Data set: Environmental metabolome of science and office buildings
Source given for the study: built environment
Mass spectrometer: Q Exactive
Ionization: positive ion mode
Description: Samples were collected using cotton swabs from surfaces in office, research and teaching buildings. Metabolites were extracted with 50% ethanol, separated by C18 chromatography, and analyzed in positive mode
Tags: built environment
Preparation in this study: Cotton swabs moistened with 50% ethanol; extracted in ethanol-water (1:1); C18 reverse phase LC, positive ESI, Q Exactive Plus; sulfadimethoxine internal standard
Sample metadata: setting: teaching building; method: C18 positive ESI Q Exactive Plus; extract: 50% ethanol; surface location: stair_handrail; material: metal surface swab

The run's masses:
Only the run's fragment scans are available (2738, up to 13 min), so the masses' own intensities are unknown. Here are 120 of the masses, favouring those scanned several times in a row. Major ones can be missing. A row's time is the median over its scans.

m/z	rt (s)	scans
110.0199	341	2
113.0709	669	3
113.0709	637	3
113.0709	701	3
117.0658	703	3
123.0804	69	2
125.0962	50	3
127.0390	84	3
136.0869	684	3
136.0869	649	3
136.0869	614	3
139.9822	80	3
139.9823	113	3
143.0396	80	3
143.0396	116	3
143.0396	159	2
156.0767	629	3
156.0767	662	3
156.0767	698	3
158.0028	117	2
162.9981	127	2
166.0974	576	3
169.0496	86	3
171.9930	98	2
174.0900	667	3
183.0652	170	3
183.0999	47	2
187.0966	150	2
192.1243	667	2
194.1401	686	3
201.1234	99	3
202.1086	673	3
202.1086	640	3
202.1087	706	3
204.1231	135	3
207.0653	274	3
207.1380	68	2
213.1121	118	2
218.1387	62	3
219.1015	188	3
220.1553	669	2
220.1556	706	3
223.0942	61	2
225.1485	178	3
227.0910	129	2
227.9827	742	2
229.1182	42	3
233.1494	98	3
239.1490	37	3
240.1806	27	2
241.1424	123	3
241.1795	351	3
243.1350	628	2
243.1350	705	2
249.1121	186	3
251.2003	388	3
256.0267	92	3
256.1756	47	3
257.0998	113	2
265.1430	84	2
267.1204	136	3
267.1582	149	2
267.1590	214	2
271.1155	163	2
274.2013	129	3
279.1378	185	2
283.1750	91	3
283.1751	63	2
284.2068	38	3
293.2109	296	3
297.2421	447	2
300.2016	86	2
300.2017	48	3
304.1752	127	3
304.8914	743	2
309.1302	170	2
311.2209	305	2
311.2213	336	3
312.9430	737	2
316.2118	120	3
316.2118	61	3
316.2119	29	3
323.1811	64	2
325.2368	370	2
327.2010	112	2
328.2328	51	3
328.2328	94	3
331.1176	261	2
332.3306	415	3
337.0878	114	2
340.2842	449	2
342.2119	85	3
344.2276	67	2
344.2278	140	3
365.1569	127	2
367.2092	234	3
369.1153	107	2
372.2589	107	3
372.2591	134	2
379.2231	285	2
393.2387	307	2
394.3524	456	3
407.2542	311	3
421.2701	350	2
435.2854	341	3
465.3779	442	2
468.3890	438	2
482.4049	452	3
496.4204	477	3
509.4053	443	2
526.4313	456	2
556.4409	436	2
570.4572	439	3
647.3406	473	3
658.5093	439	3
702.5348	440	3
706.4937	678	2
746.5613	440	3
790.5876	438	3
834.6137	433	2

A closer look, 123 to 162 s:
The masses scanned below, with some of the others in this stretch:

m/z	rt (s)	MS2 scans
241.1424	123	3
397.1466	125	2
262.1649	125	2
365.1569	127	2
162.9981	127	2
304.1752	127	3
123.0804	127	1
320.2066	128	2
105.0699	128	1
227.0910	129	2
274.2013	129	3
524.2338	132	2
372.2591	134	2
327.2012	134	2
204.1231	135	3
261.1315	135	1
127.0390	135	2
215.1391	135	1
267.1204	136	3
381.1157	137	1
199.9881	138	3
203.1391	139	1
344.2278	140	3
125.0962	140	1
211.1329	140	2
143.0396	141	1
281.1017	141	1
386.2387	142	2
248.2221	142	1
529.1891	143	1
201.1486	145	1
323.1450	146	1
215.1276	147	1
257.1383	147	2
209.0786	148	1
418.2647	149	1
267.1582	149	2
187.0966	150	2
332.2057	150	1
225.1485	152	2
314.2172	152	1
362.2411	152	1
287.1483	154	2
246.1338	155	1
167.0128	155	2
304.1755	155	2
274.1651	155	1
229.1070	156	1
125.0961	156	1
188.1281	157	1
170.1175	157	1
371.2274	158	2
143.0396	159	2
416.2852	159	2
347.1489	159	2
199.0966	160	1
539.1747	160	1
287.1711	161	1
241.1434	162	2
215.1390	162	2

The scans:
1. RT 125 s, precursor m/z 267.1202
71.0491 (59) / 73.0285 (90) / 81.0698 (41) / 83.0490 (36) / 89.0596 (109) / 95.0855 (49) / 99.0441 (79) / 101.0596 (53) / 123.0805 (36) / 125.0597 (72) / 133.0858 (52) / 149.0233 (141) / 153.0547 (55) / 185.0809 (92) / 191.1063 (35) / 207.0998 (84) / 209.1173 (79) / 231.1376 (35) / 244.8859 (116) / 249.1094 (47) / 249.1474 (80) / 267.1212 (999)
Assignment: C12H20NaO5+; most likely C12H20O5 as [M+Na]+. No structure assigned. A better scan would help confirm this. Estimated probability 0.84.
Fragment ions:
- 71.0491 C4H7O+
- 73.0285 C3H5O2+
- 81.0698 C6H9+
- 83.0490 C5H7O+
- 89.0596 C4H9O2+
- 95.0855 C7H11+
- 99.0441 C5H7O2+
- 101.0596 C5H9O2+
- 123.0805 C8H11O+
- 125.0597 C7H9O2+
- 133.0858 C6H13O3+
- 153.0547 C8H9O3+
- 185.0809 C9H13O4+ (C3H7NaO lost)
- 191.1063 C12H15O2+
- 207.0998 C10H16NaO3+ (C2H4O2 lost)
- 209.1173 C12H17O3+
- 249.1094 C12H18NaO4+ (H2O lost)
- 267.1212 precursor

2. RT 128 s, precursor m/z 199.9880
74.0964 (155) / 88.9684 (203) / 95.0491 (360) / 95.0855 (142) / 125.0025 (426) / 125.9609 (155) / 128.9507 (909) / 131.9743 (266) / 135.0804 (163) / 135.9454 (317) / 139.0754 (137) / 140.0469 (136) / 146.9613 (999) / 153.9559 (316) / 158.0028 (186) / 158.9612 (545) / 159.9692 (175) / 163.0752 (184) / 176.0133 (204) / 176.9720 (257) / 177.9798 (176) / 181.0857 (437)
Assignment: Likely iron adduct ion: FeC5H8N2O3+. Estimated probability 0.94.

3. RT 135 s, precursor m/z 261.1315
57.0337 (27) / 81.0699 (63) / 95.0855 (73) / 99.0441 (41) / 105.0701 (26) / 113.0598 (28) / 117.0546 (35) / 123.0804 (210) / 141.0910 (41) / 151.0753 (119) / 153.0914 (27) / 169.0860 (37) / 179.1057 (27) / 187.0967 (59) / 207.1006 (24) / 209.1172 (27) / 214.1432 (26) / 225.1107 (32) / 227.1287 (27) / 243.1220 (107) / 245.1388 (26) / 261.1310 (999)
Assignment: Precursor loses H2O to 243.1220, 2 H2O to 225.1107, 3 H2O to 207.1006. Low-mass fragments fit 141.0910 C8H13O2+, 123.0804 C8H11O+, 117.0546 C5H9O3+, 113.0598 C6H9O2+, 105.0701 C8H9+, 99.0441 C5H7O2+, 95.0855 C7H11+, 81.0699 C6H9+, 57.0337 C3H5O+. No confident formula. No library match.

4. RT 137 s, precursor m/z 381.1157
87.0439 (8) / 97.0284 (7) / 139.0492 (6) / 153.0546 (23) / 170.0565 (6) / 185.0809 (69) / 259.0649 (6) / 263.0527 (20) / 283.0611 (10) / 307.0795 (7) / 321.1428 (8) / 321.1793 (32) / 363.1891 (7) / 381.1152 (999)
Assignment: Ion formula probably C16H22NaO9+. Estimated probability 0.61.
Fragment ions:
- 87.0439 C4H7O2+
- 97.0284 C5H5O2+
- 153.0546 C8H9O3+
- 185.0809 C9H13O4+
- 263.0527 C11H12NaO6+
- 307.0795 C13H16NaO7+ (C3H6O2 lost)
- 381.1152 precursor

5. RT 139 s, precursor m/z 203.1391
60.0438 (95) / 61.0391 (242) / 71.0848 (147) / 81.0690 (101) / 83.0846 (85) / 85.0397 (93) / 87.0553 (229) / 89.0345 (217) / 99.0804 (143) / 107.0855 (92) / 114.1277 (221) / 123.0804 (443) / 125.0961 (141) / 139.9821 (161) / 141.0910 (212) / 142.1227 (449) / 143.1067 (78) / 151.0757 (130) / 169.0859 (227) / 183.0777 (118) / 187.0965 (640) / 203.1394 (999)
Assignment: Ion formula probably C9H19N2O3+. A better scan would help confirm this. Estimated probability 0.78.
Fragment ions:
- 60.0438 C2H6NO+
- 71.0848 C5H11+
- 81.0690 C6H9+
- 83.0846 C6H11+
- 85.0397 C3H5N2O+
- 87.0553 C3H7N2O+
- 89.0345 C2H5N2O2+
- 99.0804 C6H11O+
- 107.0855 C8H11+
- 114.1277 C7H16N+ (C2H3NO3 lost)
- 123.0804 C8H11O+
- 125.0961 C8H13O+ (CH6N2O2 lost)
- 141.0910 C8H13O2+ (CH6N2O lost)
- 142.1227 C8H16NO+ (CH3NO2 lost)
- 143.1067 C8H15O2+ (CH4N2O lost)
- 203.1394 precursor

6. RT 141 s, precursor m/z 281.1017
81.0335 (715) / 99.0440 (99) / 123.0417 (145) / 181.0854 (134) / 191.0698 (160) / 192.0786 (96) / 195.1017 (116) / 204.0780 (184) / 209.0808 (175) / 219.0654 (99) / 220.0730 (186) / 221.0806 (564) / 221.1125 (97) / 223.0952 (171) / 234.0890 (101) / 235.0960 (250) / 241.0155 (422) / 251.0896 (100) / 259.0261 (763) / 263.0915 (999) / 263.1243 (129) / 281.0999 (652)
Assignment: C14H17O6+; most likely C14H16O6 as [M+H]+. No structure assigned. Estimated probability 0.80.
Fragment ions:
- 81.0335 C5H5O+
- 99.0440 C5H7O2+
- 181.0854 C10H13O3+
- 191.0698 C11H11O3+ (C3H6O3 lost)
- 195.1017 C11H15O3+ (C3H2O3 lost)
- 204.0780 C12H12O3+•
- 209.0808 C11H13O4+ (C3H4O2 lost)
- 219.0654 C12H11O4+ (C2H6O2 lost)
- 220.0730 C12H12O4+•
- 221.0806 C12H13O4+ (C2H4O2 lost)
- 234.0890 C13H14O4+•
- 235.0960 C13H15O4+ (CH2O2 lost)
- 263.0915 C14H15O5+ (H2O lost)
- 281.0999 precursor

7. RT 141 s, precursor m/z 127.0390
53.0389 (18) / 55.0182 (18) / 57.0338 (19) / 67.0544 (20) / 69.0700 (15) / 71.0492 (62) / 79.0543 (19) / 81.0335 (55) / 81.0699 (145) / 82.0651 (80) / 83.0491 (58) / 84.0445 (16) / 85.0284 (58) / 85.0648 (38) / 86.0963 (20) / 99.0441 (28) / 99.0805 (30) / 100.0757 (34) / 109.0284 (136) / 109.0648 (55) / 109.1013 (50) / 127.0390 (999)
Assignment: Precursor loses H2O to 109.0284, C2H2O to 85.0284, CO2 to 83.0491, CH2O2 to 81.0335. Low-mass fragments fit 109.0284 C6H5O2+, 99.0441 C5H7O2+, 85.0284 C4H5O2+, 83.0491 C5H7O+, 81.0335 C5H5O+, 79.0543 C6H7+, 71.0492 C4H7O+, 67.0544 C5H7+, 57.0338 C3H5O+, 55.0182 C3H3O+, 53.0389 C4H5+. No confident formula. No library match.

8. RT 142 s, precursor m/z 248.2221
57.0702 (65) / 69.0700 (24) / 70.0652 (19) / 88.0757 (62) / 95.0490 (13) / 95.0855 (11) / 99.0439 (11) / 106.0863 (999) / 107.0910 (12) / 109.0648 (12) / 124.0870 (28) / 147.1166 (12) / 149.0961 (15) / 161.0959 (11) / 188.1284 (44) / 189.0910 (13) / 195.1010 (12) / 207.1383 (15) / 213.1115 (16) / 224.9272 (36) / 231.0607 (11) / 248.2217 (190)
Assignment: C13H30NO3+; most likely C13H29NO3 as [M+H]+. No structure assigned. Estimated probability 0.81. Class: Organonitrogen compounds.
Fragment ions:
- 57.0702 C4H9+
- 88.0757 C4H10NO+
- 106.0863 C4H12NO2+
- 248.2217 precursor

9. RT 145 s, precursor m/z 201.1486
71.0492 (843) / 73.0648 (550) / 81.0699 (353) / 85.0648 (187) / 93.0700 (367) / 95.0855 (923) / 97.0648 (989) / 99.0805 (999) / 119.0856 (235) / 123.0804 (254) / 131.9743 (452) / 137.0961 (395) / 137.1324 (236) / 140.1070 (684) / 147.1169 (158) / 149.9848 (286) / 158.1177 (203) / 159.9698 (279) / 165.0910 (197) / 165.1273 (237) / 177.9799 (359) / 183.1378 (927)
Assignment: C11H21O3+; most likely C11H20O3 as [M+H]+. No structure assigned. Estimated probability 0.84.
Fragment ions:
- 71.0492 C4H7O+
- 73.0648 C4H9O+
- 81.0699 C6H9+
- 85.0648 C5H9O+
- 93.0700 C7H9+
- 95.0855 C7H11+
- 97.0648 C6H9O+
- 99.0805 C6H11O+
- 119.0856 C9H11+
- 123.0804 C8H11O+
- 137.0961 C9H13O+
- 137.1324 C10H17+ (CH2O2 + H2O lost)
- 147.1169 C11H15+ (3 H2O lost)
- 165.1273 C11H17O+ (2 H2O lost)
- 183.1378 C11H19O2+ (H2O lost)

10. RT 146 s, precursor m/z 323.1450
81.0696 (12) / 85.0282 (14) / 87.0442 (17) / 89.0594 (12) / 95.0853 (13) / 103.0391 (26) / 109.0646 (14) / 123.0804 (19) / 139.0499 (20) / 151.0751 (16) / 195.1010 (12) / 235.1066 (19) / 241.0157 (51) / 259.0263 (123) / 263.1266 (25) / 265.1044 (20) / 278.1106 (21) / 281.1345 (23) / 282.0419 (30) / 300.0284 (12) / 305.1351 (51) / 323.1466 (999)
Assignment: C15H24NaO6+; most likely C15H24O6 as [M+Na]+. No structure assigned.

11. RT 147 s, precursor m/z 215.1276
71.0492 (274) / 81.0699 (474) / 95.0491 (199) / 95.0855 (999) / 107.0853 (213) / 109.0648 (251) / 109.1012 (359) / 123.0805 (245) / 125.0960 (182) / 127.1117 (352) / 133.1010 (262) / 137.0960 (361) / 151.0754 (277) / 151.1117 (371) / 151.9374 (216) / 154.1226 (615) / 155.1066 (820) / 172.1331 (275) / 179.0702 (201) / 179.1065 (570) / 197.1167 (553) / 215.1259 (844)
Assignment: Precursor loses H2O to 197.1167, 2 H2O to 179.1065, C2H4O2 to 155.1066, CH2O2 + H2O to 151.1117. Low-mass fragments fit 155.1066 C9H15O2+, 154.1226 C9H16NO+, 151.1117 C10H15O+, 137.0960 C9H13O+, 127.1117 C8H15O+, 125.0960 C8H13O+, 123.0805 C8H11O+, 109.1012 C8H13+, 109.0648 C7H9O+, 107.0853 C8H11+, 95.0855 C7H11+, 95.0491 C6H7O+, 81.0699 C6H9+, 71.0492 C4H7O+. No confident formula. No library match.

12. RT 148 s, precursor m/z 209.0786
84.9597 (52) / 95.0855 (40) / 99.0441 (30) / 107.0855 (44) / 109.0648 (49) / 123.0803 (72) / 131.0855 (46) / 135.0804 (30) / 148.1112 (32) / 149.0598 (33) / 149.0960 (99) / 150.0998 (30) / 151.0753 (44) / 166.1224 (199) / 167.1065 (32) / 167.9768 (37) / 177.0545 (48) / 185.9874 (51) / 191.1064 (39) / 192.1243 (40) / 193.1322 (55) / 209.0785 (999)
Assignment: Ion formula probably C9H14NaO4+. This spectrum alone may not be enough to confirm it.

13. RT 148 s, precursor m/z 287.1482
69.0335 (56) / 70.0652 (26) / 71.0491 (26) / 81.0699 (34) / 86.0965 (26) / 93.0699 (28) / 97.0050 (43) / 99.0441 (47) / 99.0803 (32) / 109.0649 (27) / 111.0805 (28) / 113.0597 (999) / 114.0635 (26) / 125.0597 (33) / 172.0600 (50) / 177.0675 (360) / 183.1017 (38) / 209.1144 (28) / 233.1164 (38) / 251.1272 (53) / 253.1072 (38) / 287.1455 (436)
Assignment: [M+H]+ of C14H22O6; best candidate, uncertain: C=C(C)C(=O)OCCOCCOCCOC(=O)C(=C)C. A better scan would help confirm this. Estimated probability 0.58.
Fragment ions:
- 69.0335 C4H5O+
- 99.0441 C5H7O2+
- 113.0597 C6H9O2+
- 251.1272 C14H19O4+ (2 H2O lost)
- 287.1455 precursor
Ranked candidates for C14H22O6 [M+H]+:
- C=C(C)C(=O)OCCOCCOCCOC(=O)C(=C)C, p=0.58
- other, p=0.42

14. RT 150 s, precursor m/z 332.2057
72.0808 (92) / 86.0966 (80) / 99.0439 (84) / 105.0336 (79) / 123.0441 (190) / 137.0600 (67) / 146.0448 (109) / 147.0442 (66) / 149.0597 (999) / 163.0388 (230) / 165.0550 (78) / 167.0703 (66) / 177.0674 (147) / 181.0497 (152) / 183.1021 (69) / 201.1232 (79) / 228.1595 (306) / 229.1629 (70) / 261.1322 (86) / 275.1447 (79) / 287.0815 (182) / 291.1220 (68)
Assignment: Low-mass fragments fit 146.0448 C5H8NO4+, 123.0441 C7H7O2+, 99.0439 C5H7O2+, 86.0966 C5H12N+, 72.0808 C4H10N+. Formula candidates: C16H30NO6+, score 0.18. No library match.

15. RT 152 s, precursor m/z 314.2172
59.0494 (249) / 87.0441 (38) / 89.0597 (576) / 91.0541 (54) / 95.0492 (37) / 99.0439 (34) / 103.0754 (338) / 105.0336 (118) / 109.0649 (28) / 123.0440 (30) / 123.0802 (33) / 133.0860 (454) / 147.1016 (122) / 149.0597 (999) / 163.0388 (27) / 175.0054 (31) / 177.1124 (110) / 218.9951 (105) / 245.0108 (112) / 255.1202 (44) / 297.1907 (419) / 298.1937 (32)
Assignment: Likely hexaethylene glycol monomethyl ether, COCCOCCOCCOCCOCCOCCO (C13H28O7, [M+NH4]+). Estimated probability 0.71. Class: Organooxygen compounds.
Fragment ions:
- 59.0494 C3H7O+
- 89.0597 C4H9O2+
- 91.0541 C7H7+
- 103.0754 C5H11O2+ (piece *CCOCCOC)
- 105.0336 C7H5O+
- 133.0860 C6H13O3+
- 147.1016 C7H15O3+ (piece *CCOCCOCCOC)
- 149.0597 C9H9O2+
- 297.1907 C13H29O7+ (NH3 lost)
Ranked candidates for C13H28O7 [M+NH4]+:
- hexaethylene glycol monomethyl ether, COCCOCCOCCOCCOCCOCCO, p=0.71
- other, p=0.29

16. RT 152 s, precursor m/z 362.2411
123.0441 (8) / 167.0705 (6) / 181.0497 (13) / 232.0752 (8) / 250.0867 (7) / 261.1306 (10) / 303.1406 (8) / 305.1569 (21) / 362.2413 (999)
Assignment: Ion formula probably C18H33N3NaO3+. Another ion of the same compound would help confirm this.

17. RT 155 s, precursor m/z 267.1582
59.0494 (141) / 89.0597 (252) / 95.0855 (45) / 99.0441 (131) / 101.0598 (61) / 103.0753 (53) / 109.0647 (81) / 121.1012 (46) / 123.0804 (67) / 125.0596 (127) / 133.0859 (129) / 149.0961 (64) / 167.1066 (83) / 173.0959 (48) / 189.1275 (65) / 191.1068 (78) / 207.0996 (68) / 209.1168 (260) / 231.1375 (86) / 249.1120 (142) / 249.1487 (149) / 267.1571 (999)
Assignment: Precursor loses H2O to 249.1487, 2 H2O to 231.1375, C6H10O4 to 121.1012. Formula candidates: C15H23O4+, score 0.88. Assuming C15H23O4+: fragments: 249.1487 C15H21O3+, 231.1375 C15H19O2+, 209.1168 C12H17O3+, 191.1068 C12H15O2+, 189.1275 C13H17O+, 173.0959 C12H13O+, 167.1066 C10H15O2+, 149.0961 C10H13O+, 125.0596 C7H9O2+, 123.0804 C8H11O+, 121.1012 C9H13+, 109.0647 C7H9O+, 103.0753 C5H11O2+, 101.0598 C5H9O2+, 99.0441 C5H7O2+, 95.0855 C7H11+, 59.0494 C3H7O+. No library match.

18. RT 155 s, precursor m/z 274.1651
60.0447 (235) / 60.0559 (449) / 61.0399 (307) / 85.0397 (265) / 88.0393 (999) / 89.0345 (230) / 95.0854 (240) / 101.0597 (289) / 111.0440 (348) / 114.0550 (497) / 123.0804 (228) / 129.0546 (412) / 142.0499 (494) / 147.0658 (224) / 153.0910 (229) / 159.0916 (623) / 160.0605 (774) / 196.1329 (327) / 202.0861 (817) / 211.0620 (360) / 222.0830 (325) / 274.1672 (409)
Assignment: The ion is C13H24NO5+. A better scan would help confirm this. Estimated probability 0.91.
Fragment ions:
- 95.0854 C7H11+
- 101.0597 C5H9O2+
- 111.0440 C6H7O2+
- 123.0804 C8H11O+
- 129.0546 C6H9O3+
- 147.0658 C6H11O4+
- 153.0910 C9H13O2+
- 160.0605 C6H10NO4+
- 196.1329 C11H18NO2+ (C2H6O3 lost)
- 274.1672 precursor

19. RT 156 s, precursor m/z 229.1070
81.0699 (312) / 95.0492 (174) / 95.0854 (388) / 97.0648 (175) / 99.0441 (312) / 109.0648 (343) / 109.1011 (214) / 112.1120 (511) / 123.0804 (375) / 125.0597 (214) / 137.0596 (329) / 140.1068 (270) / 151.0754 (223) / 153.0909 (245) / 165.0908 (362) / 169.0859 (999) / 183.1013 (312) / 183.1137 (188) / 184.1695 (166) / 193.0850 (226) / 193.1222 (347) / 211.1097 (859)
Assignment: C11H17O5+; most likely C11H16O5 as [M+H]+. No structure assigned. Estimated probability 0.90.
Fragment ions:
- 81.0699 C6H9+
- 95.0492 C6H7O+
- 95.0854 C7H11+
- 97.0648 C6H9O+
- 99.0441 C5H7O2+
- 109.0648 C7H9O+
- 109.1011 C8H13+
- 123.0804 C8H11O+
- 125.0597 C7H9O2+
- 137.0596 C8H9O2+ (C3H8O3 lost)
- 151.0754 C9H11O2+ (C2H6O3 lost)
- 153.0909 C9H13O2+ (C2H4O3 lost)
- 165.0908 C10H13O2+ (CH2O2 + H2O lost)
- 169.0859 C9H13O3+ (C2H4O2 lost)
- 183.1013 C10H15O3+ (CH2O2 lost)
- 193.0850 C11H13O3+ (2 H2O lost)

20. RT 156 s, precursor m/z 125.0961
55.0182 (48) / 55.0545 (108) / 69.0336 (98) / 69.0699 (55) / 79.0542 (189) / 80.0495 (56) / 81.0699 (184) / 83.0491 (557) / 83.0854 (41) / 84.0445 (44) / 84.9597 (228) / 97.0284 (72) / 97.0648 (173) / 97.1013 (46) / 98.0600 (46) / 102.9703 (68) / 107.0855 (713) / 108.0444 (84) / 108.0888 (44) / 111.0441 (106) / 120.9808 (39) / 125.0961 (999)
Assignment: C8H13O+; most likely C8H12O as [M+H]+. No structure assigned. Estimated probability 0.79.
Fragment ions:
- 55.0182 C3H3O+ (C5H10 lost)
- 55.0545 C4H7+ (C4H6O lost)
- 69.0336 C4H5O+ (C4H8 lost)
- 69.0699 C5H9+ (C3H4O lost)
- 79.0542 C6H7+ (C2H6O lost)
- 81.0699 C6H9+ (C2H4O lost)
- 83.0491 C5H7O+ (C3H6 lost)
- 83.0854 C6H11+ (C2H2O lost)
- 97.0648 C6H9O+ (C2H4 lost)
- 97.1013 C7H13+ (CO lost)
- 107.0855 C8H11+ (H2O lost)
- 125.0961 precursor
Ranked candidates for C8H12O [M+H]+:
- 3,6-dimethylcyclohex-3-en-1-one, CC1=CCC(C)C(=O)C1, p=0.05
- 4,5-dimethylcyclohex-3-en-1-one, CC1=CCC(=O)CC1C, p=0.05
- 3-Isopropyl-2-cyclopenten-1-one, CC(C)C1=CC(=O)CC1, p=0.04
- other, p=0.86

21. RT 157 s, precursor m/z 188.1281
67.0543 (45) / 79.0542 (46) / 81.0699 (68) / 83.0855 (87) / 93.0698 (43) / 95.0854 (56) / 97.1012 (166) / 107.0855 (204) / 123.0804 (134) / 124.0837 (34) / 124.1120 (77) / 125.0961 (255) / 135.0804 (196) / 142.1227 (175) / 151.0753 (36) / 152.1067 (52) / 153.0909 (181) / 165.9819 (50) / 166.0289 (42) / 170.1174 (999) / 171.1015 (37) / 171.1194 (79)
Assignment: [M+H]+ of C9H17NO3; best candidate, uncertain: 9-amino-9-oxononanoic acid, NC(=O)CCCCCCCC(=O)O. Estimated probability 0.51. Class: Fatty Acyls.
Fragment ions:
- 67.0543 C5H7+
- 79.0542 C6H7+
- 81.0699 C6H9+
- 83.0855 C6H11+
- 93.0698 C7H9+
- 95.0854 C7H11+ (C2H7NO3 lost)
- 97.1012 C7H13+ (C2H5NO3 lost)
- 107.0855 C8H11+
- 123.0804 C8H11O+
- 124.1120 C8H14N+ (CH2O2 + H2O lost)
- 125.0961 C8H13O+ (CH5NO2 lost)
- 135.0804 C9H11O+ (2 H2O + NH3 lost)
- 142.1227 C8H16NO+ (CH2O2 lost)
- 152.1067 C9H14NO+ (2 H2O lost)
- 153.0909 C9H13O2+ (H2O + NH3 lost)
- 170.1174 C9H16NO2+ (H2O lost)
Ranked candidates for C9H17NO3 [M+H]+:
- 9-amino-9-oxononanoic acid, NC(=O)CCCCCCCC(=O)O, p=0.51
- 8-amino-7-oxononanoic acid, CC(N)C(=O)CCCCCC(=O)O, p=0.07
- 8-amino-2-methyl-8-oxooctanoic acid, CC(CCCCCC(N)=O)C(=O)O, p=0.05
- other, p=0.37

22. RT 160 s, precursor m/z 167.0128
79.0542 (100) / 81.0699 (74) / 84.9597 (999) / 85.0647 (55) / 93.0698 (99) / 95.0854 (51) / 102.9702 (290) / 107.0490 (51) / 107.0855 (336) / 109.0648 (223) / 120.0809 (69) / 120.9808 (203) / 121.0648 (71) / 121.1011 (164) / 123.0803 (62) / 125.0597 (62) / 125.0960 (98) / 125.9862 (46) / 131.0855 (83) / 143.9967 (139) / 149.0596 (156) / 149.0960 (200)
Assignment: Likely inorganic or metal-containing ion. A better scan would help confirm this. Estimated probability 0.78.

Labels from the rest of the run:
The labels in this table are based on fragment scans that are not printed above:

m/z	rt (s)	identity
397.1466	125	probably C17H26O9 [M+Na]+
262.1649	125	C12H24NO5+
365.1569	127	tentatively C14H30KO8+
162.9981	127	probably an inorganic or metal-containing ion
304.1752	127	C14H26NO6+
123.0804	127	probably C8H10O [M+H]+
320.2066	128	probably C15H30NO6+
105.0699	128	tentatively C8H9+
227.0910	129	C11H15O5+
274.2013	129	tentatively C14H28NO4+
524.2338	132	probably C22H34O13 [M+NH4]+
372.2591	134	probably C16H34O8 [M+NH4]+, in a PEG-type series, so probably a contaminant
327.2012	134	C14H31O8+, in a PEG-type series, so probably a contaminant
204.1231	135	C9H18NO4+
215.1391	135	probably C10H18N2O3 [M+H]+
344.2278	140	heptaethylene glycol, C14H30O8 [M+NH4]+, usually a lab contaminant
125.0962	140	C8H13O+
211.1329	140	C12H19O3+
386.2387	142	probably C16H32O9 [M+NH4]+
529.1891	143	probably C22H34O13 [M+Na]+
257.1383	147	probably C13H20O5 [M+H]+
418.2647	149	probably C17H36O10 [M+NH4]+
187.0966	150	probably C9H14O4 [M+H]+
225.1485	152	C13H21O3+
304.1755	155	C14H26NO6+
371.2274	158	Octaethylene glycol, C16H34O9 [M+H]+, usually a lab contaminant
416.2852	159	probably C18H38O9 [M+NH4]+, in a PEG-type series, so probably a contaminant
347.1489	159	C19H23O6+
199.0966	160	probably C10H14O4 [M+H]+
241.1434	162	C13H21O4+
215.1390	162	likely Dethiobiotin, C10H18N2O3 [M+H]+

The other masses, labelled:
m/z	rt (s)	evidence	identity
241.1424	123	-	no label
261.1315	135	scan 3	no label
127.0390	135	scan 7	no label
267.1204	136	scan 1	probably C12H20O5 [M+Na]+
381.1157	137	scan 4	tentatively C16H22NaO9+
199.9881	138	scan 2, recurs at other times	probably an iron adduct ion (perhaps background, or a peak's tail)
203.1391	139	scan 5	tentatively C9H19N2O3+
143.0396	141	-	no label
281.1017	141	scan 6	probably C14H16O6 [M+H]+
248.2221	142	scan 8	probably C13H29NO3 [M+H]+
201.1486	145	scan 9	probably C11H20O3 [M+H]+
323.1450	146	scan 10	probably C15H24O6 [M+Na]+
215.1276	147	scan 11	no label
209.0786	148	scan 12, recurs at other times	tentatively C9H14NaO4+ (perhaps background, or a peak's tail)
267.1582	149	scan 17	no label
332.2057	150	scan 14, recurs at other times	no label (perhaps background, or a peak's tail)
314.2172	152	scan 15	likely hexaethylene glycol monomethyl ether, C13H28O7 [M+NH4]+, usually a lab contaminant
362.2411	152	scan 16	tentatively C18H33N3NaO3+
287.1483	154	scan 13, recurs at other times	tentatively C=C(C)C(=O)OCCOCCOCCOC(=O)C(=C)C, C14H22O6 [M+H]+, usually a lab contaminant (perhaps background, or a peak's tail)
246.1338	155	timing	probably [M+NH4]+ of the molecule that gives 229.1070 (C11H16O5)
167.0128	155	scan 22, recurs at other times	probably an inorganic or metal-containing ion (perhaps background, or a peak's tail)
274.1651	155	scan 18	probably C13H24NO5+
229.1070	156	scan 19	probably C11H16O5 [M+H]+
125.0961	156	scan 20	probably C8H12O [M+H]+
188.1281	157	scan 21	tentatively 9-amino-9-oxononanoic acid, C9H17NO3 [M+H]+
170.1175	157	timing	probably [M+H-H2O]+ of the molecule that gives 188.1281 (tentatively 9-amino-9-oxononanoic acid)
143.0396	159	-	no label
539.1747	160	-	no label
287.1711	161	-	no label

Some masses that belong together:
- At 156 s, 2 masses probably come from one molecule, C11H16O5: 229.1070 [M+H]+ and 246.1338 [M+NH4]+.
- At 157 s, 2 masses probably come from one molecule, tentatively 9-amino-9-oxononanoic acid (C9H17NO3): 188.1281 [M+H]+ and 170.1175 [M+H-H2O]+.